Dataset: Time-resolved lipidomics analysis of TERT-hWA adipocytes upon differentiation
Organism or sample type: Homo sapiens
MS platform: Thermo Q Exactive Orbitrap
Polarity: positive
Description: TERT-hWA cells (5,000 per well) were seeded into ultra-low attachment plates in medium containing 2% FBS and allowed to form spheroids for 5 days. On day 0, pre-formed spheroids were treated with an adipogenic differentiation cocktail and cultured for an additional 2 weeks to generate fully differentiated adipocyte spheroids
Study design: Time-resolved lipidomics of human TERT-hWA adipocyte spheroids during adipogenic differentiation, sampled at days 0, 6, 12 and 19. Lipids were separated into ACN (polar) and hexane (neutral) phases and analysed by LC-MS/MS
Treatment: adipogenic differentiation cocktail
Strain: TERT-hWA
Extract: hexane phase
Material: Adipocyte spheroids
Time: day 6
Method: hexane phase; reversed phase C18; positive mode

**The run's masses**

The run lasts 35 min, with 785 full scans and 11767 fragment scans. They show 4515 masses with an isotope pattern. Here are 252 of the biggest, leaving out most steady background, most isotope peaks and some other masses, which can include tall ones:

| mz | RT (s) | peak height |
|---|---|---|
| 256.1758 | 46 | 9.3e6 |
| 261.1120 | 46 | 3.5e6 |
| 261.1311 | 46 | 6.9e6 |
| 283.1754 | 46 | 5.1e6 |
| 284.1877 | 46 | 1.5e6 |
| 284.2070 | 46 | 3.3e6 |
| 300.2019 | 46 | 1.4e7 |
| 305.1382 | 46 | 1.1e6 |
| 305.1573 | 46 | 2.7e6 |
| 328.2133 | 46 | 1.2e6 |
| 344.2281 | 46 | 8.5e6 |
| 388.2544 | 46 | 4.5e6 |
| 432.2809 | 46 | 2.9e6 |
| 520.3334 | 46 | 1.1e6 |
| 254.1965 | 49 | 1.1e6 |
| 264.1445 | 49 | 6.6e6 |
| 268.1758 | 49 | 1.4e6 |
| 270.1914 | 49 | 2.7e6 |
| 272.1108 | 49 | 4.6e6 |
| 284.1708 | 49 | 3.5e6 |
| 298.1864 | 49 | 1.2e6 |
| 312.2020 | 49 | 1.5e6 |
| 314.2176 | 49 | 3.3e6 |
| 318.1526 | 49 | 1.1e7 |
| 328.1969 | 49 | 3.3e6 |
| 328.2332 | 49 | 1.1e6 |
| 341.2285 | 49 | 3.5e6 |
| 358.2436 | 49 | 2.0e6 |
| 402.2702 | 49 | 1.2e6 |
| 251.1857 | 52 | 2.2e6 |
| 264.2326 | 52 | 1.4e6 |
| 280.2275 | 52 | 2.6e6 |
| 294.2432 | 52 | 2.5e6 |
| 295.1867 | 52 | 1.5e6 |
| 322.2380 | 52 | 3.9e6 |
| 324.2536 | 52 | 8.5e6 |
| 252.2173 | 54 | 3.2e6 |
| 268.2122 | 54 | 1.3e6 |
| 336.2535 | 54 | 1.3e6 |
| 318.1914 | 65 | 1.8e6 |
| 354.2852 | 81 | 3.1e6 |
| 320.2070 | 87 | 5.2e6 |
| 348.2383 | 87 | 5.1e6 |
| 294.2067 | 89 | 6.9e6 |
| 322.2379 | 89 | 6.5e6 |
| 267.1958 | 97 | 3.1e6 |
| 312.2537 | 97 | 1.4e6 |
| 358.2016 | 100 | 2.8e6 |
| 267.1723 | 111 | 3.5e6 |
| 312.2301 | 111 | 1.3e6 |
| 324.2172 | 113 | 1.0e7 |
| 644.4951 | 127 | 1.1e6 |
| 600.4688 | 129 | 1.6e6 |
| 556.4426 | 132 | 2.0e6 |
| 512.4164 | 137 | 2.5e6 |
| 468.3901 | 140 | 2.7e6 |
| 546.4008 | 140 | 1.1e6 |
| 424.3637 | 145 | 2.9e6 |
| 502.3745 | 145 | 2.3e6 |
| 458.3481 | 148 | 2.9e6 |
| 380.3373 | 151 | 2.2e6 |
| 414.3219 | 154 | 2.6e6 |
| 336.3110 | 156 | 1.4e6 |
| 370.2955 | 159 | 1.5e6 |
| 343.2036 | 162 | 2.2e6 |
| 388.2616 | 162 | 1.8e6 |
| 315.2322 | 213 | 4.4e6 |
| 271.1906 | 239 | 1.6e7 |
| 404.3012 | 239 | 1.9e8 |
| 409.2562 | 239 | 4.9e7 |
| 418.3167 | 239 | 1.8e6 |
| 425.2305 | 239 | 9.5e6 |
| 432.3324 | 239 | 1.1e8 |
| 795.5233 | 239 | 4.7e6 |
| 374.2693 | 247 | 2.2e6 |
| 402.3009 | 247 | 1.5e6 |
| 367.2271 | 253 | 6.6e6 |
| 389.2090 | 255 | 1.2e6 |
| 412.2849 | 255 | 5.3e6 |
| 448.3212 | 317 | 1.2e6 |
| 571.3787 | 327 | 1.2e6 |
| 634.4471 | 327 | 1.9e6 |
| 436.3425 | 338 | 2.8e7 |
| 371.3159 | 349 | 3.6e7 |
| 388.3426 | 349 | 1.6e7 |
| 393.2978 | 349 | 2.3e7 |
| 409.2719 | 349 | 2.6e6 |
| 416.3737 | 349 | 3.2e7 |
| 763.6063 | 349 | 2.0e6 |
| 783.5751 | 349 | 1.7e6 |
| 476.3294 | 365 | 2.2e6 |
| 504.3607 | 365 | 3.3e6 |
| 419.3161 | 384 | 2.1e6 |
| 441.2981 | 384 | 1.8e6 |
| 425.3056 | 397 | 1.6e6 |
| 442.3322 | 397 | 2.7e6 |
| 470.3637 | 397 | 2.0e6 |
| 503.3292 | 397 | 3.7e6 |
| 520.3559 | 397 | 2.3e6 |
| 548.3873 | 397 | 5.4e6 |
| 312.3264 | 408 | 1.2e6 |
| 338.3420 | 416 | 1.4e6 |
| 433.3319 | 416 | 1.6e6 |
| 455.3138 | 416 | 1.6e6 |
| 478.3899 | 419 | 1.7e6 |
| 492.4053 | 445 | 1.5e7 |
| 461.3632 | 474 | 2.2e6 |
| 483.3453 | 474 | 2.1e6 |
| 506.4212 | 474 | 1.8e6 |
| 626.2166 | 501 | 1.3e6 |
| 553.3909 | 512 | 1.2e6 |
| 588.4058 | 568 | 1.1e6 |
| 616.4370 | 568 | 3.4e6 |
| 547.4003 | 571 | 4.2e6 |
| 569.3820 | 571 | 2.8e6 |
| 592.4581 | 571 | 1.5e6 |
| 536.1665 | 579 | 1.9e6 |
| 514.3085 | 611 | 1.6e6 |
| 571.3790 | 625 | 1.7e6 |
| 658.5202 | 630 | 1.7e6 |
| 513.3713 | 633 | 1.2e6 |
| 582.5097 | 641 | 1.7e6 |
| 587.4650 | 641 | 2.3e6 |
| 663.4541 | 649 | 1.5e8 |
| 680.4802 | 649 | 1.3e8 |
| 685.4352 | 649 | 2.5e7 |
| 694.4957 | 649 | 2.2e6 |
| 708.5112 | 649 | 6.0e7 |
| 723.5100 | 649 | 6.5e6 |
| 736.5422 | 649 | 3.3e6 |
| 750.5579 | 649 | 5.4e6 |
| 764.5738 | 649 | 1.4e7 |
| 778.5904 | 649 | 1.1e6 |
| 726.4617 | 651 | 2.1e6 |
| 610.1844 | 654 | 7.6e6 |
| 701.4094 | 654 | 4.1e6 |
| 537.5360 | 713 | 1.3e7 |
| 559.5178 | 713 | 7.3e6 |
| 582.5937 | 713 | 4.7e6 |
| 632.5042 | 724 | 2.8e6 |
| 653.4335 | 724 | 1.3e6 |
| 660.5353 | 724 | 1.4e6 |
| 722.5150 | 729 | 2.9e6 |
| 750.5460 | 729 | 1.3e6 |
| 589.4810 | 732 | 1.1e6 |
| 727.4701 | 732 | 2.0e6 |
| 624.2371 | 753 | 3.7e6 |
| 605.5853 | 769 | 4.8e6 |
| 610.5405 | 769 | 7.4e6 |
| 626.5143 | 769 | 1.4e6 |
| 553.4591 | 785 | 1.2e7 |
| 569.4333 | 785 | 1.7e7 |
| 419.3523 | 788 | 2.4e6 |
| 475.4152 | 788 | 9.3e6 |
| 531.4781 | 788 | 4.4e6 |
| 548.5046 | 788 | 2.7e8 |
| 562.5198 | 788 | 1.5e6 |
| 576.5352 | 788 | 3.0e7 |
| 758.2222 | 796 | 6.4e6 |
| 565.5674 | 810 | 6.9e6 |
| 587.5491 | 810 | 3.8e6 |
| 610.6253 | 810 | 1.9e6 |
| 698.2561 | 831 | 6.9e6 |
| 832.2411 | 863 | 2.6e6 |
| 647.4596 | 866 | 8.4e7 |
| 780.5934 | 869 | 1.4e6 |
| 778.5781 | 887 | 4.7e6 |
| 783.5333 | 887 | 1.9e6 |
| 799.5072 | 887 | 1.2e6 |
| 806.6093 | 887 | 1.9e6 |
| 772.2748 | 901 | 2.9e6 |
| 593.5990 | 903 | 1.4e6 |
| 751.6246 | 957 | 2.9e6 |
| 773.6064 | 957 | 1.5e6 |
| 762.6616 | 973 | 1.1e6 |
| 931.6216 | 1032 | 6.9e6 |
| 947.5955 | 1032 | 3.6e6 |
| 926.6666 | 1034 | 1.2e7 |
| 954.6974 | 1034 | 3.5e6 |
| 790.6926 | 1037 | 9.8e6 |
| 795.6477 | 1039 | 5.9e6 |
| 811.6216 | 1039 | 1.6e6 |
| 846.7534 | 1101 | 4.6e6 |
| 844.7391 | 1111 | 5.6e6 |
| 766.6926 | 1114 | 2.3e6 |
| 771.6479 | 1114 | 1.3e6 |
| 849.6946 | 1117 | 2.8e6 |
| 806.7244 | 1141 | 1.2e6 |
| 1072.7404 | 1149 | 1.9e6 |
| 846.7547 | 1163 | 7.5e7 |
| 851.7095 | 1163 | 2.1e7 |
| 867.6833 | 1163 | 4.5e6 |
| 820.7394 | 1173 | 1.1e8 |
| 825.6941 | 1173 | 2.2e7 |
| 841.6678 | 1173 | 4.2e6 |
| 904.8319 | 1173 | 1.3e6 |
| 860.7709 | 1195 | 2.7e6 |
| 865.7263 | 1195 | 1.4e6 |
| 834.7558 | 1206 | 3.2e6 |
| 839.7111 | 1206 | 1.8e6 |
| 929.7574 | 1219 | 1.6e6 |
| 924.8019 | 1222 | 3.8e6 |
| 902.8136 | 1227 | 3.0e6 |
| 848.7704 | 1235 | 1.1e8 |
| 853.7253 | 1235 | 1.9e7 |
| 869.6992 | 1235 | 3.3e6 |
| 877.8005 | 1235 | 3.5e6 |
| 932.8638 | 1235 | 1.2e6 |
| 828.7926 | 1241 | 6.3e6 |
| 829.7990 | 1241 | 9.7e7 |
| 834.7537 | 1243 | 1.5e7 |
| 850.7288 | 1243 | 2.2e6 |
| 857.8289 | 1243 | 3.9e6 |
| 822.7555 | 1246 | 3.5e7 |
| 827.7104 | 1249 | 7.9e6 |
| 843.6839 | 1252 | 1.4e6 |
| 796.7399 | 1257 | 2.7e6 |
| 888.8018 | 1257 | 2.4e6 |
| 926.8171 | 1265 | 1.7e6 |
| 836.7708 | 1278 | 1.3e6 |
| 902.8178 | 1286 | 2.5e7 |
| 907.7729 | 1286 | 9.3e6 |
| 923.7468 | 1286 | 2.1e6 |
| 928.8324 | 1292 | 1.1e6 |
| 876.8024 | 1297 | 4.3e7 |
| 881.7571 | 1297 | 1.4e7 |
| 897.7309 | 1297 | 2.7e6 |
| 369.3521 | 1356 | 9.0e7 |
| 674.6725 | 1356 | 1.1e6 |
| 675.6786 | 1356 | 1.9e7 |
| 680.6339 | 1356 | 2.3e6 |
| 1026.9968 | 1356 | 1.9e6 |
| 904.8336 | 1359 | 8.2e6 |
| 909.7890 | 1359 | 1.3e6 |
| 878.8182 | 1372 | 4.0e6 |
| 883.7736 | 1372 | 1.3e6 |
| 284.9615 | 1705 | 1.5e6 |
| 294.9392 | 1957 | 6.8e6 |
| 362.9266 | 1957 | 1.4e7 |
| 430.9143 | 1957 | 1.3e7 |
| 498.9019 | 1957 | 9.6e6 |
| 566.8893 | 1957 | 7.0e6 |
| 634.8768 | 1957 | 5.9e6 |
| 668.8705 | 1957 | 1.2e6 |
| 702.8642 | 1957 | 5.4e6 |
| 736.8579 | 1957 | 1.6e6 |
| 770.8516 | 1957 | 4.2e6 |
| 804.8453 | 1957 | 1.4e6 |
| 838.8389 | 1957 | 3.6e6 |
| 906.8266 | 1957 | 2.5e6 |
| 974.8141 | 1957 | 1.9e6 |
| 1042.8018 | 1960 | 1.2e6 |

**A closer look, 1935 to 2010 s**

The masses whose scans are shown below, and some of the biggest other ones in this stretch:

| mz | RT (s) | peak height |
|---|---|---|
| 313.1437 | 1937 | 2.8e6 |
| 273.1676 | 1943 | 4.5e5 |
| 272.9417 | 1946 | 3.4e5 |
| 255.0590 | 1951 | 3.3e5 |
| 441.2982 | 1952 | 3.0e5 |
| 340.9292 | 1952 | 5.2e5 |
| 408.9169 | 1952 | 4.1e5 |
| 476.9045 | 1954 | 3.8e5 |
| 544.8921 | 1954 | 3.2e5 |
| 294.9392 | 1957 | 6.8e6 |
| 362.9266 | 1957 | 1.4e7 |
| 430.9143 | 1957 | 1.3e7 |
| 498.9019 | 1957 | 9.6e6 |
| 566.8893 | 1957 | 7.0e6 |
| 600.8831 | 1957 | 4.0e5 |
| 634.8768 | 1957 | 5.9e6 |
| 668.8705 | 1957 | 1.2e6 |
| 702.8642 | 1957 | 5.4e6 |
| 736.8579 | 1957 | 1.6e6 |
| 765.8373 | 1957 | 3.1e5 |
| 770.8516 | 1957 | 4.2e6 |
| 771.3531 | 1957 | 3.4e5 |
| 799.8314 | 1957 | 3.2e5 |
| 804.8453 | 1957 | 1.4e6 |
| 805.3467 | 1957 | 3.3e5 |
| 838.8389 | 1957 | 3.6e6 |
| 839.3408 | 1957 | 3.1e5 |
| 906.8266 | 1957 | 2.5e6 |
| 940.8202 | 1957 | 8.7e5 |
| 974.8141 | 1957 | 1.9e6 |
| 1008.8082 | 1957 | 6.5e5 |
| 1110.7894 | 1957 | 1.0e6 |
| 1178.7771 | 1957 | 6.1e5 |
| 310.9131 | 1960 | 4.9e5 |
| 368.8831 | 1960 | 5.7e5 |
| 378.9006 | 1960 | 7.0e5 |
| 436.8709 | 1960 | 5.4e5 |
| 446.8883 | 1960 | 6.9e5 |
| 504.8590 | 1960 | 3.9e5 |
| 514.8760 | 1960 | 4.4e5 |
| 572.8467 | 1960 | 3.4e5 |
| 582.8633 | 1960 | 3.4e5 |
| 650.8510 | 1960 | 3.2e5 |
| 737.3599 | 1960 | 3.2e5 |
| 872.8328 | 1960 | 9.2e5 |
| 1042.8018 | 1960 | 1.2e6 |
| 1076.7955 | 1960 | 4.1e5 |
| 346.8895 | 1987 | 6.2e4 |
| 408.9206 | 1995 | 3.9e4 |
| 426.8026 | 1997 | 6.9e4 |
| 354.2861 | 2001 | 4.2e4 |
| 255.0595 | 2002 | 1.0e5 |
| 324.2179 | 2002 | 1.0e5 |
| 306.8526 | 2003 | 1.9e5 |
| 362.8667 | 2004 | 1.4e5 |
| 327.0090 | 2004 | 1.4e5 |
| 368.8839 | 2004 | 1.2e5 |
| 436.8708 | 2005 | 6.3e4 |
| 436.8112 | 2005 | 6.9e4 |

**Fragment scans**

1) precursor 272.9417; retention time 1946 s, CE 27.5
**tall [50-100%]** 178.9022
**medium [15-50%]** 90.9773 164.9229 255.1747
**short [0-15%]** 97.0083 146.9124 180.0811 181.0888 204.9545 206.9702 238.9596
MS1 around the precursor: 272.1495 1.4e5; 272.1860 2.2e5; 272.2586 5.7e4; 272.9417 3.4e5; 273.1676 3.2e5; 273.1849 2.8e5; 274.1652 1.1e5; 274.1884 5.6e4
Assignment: Likely inorganic or metal-containing ion. Estimated probability 0.80. The spectrum may be mixed.

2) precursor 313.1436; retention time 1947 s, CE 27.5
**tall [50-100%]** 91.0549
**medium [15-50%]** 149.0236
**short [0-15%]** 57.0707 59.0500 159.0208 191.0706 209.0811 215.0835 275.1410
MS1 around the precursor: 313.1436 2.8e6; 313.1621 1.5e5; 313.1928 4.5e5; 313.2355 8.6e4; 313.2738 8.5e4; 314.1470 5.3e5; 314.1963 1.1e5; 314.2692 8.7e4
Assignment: [M+H]+ of C19H20O4; probably Benzyl butyl phthalate, CCCCOC(=O)c1ccccc1C(=O)OCc1ccccc1 or a near isomer. Estimated probability 0.83. Class: Benzene and substituted derivatives.
Peaks:
- 91.0549 = C7H7+
- 149.0236 = C8H5O3+
- 191.0706 = C11H11O3+
- 209.0811 = C11H13O4+

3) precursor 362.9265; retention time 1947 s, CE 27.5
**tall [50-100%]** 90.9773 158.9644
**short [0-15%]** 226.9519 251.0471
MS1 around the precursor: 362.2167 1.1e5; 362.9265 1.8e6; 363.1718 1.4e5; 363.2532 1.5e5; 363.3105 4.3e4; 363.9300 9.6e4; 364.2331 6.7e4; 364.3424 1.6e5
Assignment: Likely salt cluster ion. Estimated probability 0.94.

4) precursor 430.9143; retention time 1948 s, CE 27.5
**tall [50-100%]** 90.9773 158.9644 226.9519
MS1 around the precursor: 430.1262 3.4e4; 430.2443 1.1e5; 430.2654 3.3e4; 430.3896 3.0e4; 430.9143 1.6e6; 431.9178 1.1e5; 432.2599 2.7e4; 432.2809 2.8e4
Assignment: Likely salt cluster ion. Estimated probability 0.84.

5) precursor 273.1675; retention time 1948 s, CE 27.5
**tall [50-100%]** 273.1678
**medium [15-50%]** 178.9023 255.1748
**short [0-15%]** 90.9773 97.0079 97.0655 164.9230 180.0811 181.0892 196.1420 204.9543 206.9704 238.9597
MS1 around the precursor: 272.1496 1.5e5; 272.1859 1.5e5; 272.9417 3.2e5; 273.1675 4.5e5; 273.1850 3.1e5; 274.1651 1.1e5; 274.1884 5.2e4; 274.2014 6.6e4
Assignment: Ion formula C12H26NaO5+; adduct and structure open. Another ion of the same compound would help confirm this. The spectrum may be mixed.

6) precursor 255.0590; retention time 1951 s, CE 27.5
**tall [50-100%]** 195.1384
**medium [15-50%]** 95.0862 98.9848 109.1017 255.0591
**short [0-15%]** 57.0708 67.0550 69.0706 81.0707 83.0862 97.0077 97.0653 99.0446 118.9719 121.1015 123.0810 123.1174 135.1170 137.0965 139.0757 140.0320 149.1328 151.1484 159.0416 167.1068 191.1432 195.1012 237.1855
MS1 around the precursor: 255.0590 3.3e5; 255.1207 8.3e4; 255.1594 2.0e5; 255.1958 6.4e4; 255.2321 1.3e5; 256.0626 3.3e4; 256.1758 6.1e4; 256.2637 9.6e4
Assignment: Fragments with one fitting formula: 99.0446 C5H7O2+. No formula scored well. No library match. The spectrum may be mixed.

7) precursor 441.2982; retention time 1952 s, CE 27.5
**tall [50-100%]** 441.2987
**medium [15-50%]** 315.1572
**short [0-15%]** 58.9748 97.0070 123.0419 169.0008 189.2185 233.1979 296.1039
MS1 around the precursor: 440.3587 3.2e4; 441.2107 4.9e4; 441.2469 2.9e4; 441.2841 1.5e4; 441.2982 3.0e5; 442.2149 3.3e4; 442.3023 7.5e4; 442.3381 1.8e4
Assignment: Ion formula C26H42NaO4+; adduct and structure open. Another ion of the same compound would help confirm this.

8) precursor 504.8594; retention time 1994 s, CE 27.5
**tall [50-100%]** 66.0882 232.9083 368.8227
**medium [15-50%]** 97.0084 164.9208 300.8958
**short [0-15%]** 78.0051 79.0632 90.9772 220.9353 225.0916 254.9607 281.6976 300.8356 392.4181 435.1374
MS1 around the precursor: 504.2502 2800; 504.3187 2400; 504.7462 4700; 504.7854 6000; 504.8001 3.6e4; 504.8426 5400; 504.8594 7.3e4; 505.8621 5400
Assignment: Likely inorganic or metal-containing ion. Estimated probability 0.80.

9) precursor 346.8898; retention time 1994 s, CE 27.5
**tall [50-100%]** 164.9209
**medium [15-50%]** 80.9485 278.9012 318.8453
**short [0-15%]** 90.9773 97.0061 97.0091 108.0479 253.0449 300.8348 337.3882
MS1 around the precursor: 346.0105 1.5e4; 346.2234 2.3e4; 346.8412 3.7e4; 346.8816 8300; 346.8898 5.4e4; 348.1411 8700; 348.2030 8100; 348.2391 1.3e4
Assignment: Likely inorganic or metal-containing ion. Estimated probability 0.80. The spectrum may be mixed.

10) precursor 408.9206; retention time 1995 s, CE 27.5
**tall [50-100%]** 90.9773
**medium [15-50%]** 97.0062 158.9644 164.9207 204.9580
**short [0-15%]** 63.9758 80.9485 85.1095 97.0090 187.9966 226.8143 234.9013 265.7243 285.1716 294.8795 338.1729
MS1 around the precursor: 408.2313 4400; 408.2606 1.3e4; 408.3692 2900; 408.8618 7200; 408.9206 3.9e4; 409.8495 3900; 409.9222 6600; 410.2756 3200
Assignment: Likely inorganic or metal-containing ion. Estimated probability 0.80.

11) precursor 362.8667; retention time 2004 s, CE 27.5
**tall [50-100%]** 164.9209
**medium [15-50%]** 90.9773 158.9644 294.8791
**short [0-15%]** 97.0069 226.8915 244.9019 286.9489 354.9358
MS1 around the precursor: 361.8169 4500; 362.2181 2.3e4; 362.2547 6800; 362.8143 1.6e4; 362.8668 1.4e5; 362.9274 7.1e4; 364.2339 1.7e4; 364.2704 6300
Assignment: Likely inorganic or metal-containing ion. Estimated probability 0.80.

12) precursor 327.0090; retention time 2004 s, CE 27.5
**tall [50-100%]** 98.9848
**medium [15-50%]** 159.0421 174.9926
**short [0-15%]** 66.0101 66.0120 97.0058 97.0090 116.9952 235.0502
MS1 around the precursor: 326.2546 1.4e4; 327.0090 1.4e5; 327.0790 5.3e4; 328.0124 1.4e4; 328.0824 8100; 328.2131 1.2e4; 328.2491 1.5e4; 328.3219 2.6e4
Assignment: Tentative composition C9H19Cl3O4P+.

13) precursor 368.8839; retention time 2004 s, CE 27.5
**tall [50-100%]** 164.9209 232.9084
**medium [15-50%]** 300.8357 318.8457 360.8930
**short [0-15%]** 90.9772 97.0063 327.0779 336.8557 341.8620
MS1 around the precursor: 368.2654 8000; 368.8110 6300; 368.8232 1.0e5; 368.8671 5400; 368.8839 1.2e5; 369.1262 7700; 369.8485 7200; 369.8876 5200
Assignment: Likely inorganic or metal-containing ion. Estimated probability 0.80. The spectrum may be mixed.

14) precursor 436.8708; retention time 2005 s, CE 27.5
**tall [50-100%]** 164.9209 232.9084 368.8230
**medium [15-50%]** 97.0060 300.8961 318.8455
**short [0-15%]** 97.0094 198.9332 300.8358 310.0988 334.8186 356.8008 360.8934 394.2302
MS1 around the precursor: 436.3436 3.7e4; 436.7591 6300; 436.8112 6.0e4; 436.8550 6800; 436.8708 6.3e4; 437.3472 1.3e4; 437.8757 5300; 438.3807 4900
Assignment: Likely inorganic or metal-containing ion. Estimated probability 0.80. The spectrum may be mixed.

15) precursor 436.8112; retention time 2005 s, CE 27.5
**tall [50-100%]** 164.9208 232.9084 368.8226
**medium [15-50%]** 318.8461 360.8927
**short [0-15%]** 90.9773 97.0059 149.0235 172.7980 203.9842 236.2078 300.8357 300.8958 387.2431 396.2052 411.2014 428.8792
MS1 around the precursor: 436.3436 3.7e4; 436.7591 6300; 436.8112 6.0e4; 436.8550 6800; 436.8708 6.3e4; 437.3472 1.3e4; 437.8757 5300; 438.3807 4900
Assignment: Likely inorganic or metal-containing ion. Estimated probability 0.80. The spectrum may be mixed.

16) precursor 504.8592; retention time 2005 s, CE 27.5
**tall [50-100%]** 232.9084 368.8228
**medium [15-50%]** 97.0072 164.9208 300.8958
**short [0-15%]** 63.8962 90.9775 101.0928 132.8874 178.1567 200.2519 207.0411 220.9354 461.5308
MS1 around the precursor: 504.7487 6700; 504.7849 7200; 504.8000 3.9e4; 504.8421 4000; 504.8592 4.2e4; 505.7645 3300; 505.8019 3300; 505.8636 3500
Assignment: Likely inorganic or metal-containing ion. This scan alone may not settle the call. Estimated probability 0.78. The spectrum may be mixed.

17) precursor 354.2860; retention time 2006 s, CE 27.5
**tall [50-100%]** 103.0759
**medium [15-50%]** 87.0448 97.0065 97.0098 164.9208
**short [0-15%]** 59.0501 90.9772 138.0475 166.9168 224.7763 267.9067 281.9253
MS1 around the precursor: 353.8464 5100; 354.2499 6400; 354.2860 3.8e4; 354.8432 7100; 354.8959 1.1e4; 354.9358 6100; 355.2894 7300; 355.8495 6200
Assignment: Fragments with one fitting formula: 103.0759 C5H11O2+, 87.0448 C4H7O2+. No formula scored well. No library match.

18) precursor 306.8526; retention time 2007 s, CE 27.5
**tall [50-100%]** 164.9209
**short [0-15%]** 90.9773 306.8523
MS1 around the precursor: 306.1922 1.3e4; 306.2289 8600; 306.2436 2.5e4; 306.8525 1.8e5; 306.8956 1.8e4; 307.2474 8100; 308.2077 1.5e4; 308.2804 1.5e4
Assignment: Likely inorganic or metal-containing ion. Estimated probability 0.80.

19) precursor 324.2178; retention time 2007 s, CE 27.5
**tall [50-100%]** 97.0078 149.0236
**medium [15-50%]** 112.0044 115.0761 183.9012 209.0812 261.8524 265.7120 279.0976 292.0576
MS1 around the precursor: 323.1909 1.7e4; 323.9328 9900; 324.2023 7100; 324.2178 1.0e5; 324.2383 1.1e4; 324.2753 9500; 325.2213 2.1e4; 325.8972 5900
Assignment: Ion formula C18H30NO4+; adduct and structure open. This scan alone may not settle the call. Some main peaks are unassigned, so the spectrum may be mixed.

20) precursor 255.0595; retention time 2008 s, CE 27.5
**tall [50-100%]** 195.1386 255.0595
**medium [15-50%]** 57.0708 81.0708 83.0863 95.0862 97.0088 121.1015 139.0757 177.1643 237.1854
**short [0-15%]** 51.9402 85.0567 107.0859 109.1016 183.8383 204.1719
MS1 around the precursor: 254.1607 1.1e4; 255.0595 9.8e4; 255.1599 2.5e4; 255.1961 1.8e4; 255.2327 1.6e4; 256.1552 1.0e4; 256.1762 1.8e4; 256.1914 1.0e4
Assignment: No formula scored well. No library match.

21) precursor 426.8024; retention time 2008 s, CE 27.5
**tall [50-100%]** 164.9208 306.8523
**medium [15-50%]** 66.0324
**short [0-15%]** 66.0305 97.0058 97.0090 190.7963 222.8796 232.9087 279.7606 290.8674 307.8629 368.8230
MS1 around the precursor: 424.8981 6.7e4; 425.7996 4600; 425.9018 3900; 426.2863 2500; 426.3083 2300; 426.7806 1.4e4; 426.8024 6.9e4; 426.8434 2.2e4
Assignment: Likely inorganic or metal-containing ion. Estimated probability 0.80.

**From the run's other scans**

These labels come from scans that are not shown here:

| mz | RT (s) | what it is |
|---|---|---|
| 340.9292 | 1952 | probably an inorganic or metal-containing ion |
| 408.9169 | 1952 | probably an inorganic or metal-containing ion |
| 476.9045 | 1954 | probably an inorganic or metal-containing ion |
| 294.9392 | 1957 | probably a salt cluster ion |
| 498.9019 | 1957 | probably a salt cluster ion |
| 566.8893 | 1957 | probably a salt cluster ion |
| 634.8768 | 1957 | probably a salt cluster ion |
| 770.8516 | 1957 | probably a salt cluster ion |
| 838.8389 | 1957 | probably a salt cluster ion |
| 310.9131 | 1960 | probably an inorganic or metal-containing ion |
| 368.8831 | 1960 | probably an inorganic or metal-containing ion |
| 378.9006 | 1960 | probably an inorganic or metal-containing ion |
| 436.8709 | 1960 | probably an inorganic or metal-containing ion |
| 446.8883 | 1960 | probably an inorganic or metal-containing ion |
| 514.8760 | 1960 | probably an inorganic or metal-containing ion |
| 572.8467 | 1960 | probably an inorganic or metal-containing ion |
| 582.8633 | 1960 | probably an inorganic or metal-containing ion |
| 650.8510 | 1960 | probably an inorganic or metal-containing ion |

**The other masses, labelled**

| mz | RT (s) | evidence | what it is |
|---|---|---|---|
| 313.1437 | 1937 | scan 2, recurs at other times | likely Benzyl butyl phthalate or an isomer, C19H20O4 [M+H]+, usually a lab contaminant (perhaps background, or a peak's tail) |
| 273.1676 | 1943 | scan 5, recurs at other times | probably C12H26NaO5+ (the spectrum may be mixed) (perhaps background, or a peak's tail) |
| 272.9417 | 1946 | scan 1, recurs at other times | probably an inorganic or metal-containing ion (perhaps background, or a peak's tail) |
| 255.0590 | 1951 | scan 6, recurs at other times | unknown (perhaps background, or a peak's tail) |
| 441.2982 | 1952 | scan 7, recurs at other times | probably C26H42NaO4+ (perhaps background, or a peak's tail) |
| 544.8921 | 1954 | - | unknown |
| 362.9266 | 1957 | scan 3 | probably a salt cluster ion |
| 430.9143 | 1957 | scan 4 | probably a salt cluster ion |
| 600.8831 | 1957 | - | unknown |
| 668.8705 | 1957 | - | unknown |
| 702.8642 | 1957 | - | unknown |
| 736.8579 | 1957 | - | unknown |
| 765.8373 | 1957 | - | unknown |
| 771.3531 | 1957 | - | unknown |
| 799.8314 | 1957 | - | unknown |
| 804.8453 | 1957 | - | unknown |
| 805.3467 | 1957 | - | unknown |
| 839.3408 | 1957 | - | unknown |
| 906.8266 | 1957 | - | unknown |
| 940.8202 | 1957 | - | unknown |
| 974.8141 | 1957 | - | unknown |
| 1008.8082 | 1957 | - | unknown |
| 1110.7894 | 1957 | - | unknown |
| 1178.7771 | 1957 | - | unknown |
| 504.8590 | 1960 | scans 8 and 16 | probably an inorganic or metal-containing ion |
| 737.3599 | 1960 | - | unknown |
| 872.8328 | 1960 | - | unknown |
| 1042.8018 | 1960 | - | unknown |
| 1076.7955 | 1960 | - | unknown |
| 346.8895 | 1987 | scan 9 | probably an inorganic or metal-containing ion |
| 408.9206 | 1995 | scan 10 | probably an inorganic or metal-containing ion |
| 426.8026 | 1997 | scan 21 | probably an inorganic or metal-containing ion |
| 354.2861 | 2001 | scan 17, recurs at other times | unknown (perhaps background, or a peak's tail) |
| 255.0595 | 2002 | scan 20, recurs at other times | unknown (perhaps background, or a peak's tail) |
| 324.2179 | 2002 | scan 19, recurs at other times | probably C18H30NO4+ (the spectrum may be mixed) (perhaps background, or a peak's tail) |
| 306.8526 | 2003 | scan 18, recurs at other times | probably an inorganic or metal-containing ion (perhaps background, or a peak's tail) |
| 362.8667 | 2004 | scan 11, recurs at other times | probably an inorganic or metal-containing ion (perhaps background, or a peak's tail) |
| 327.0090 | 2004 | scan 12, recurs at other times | tentatively C9H19Cl3O4P+ (perhaps background, or a peak's tail) |
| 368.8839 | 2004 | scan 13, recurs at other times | probably an inorganic or metal-containing ion (perhaps background, or a peak's tail) |
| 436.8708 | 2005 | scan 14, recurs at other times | probably an inorganic or metal-containing ion (perhaps background, or a peak's tail) |
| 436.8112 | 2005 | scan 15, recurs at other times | probably an inorganic or metal-containing ion (perhaps background, or a peak's tail) |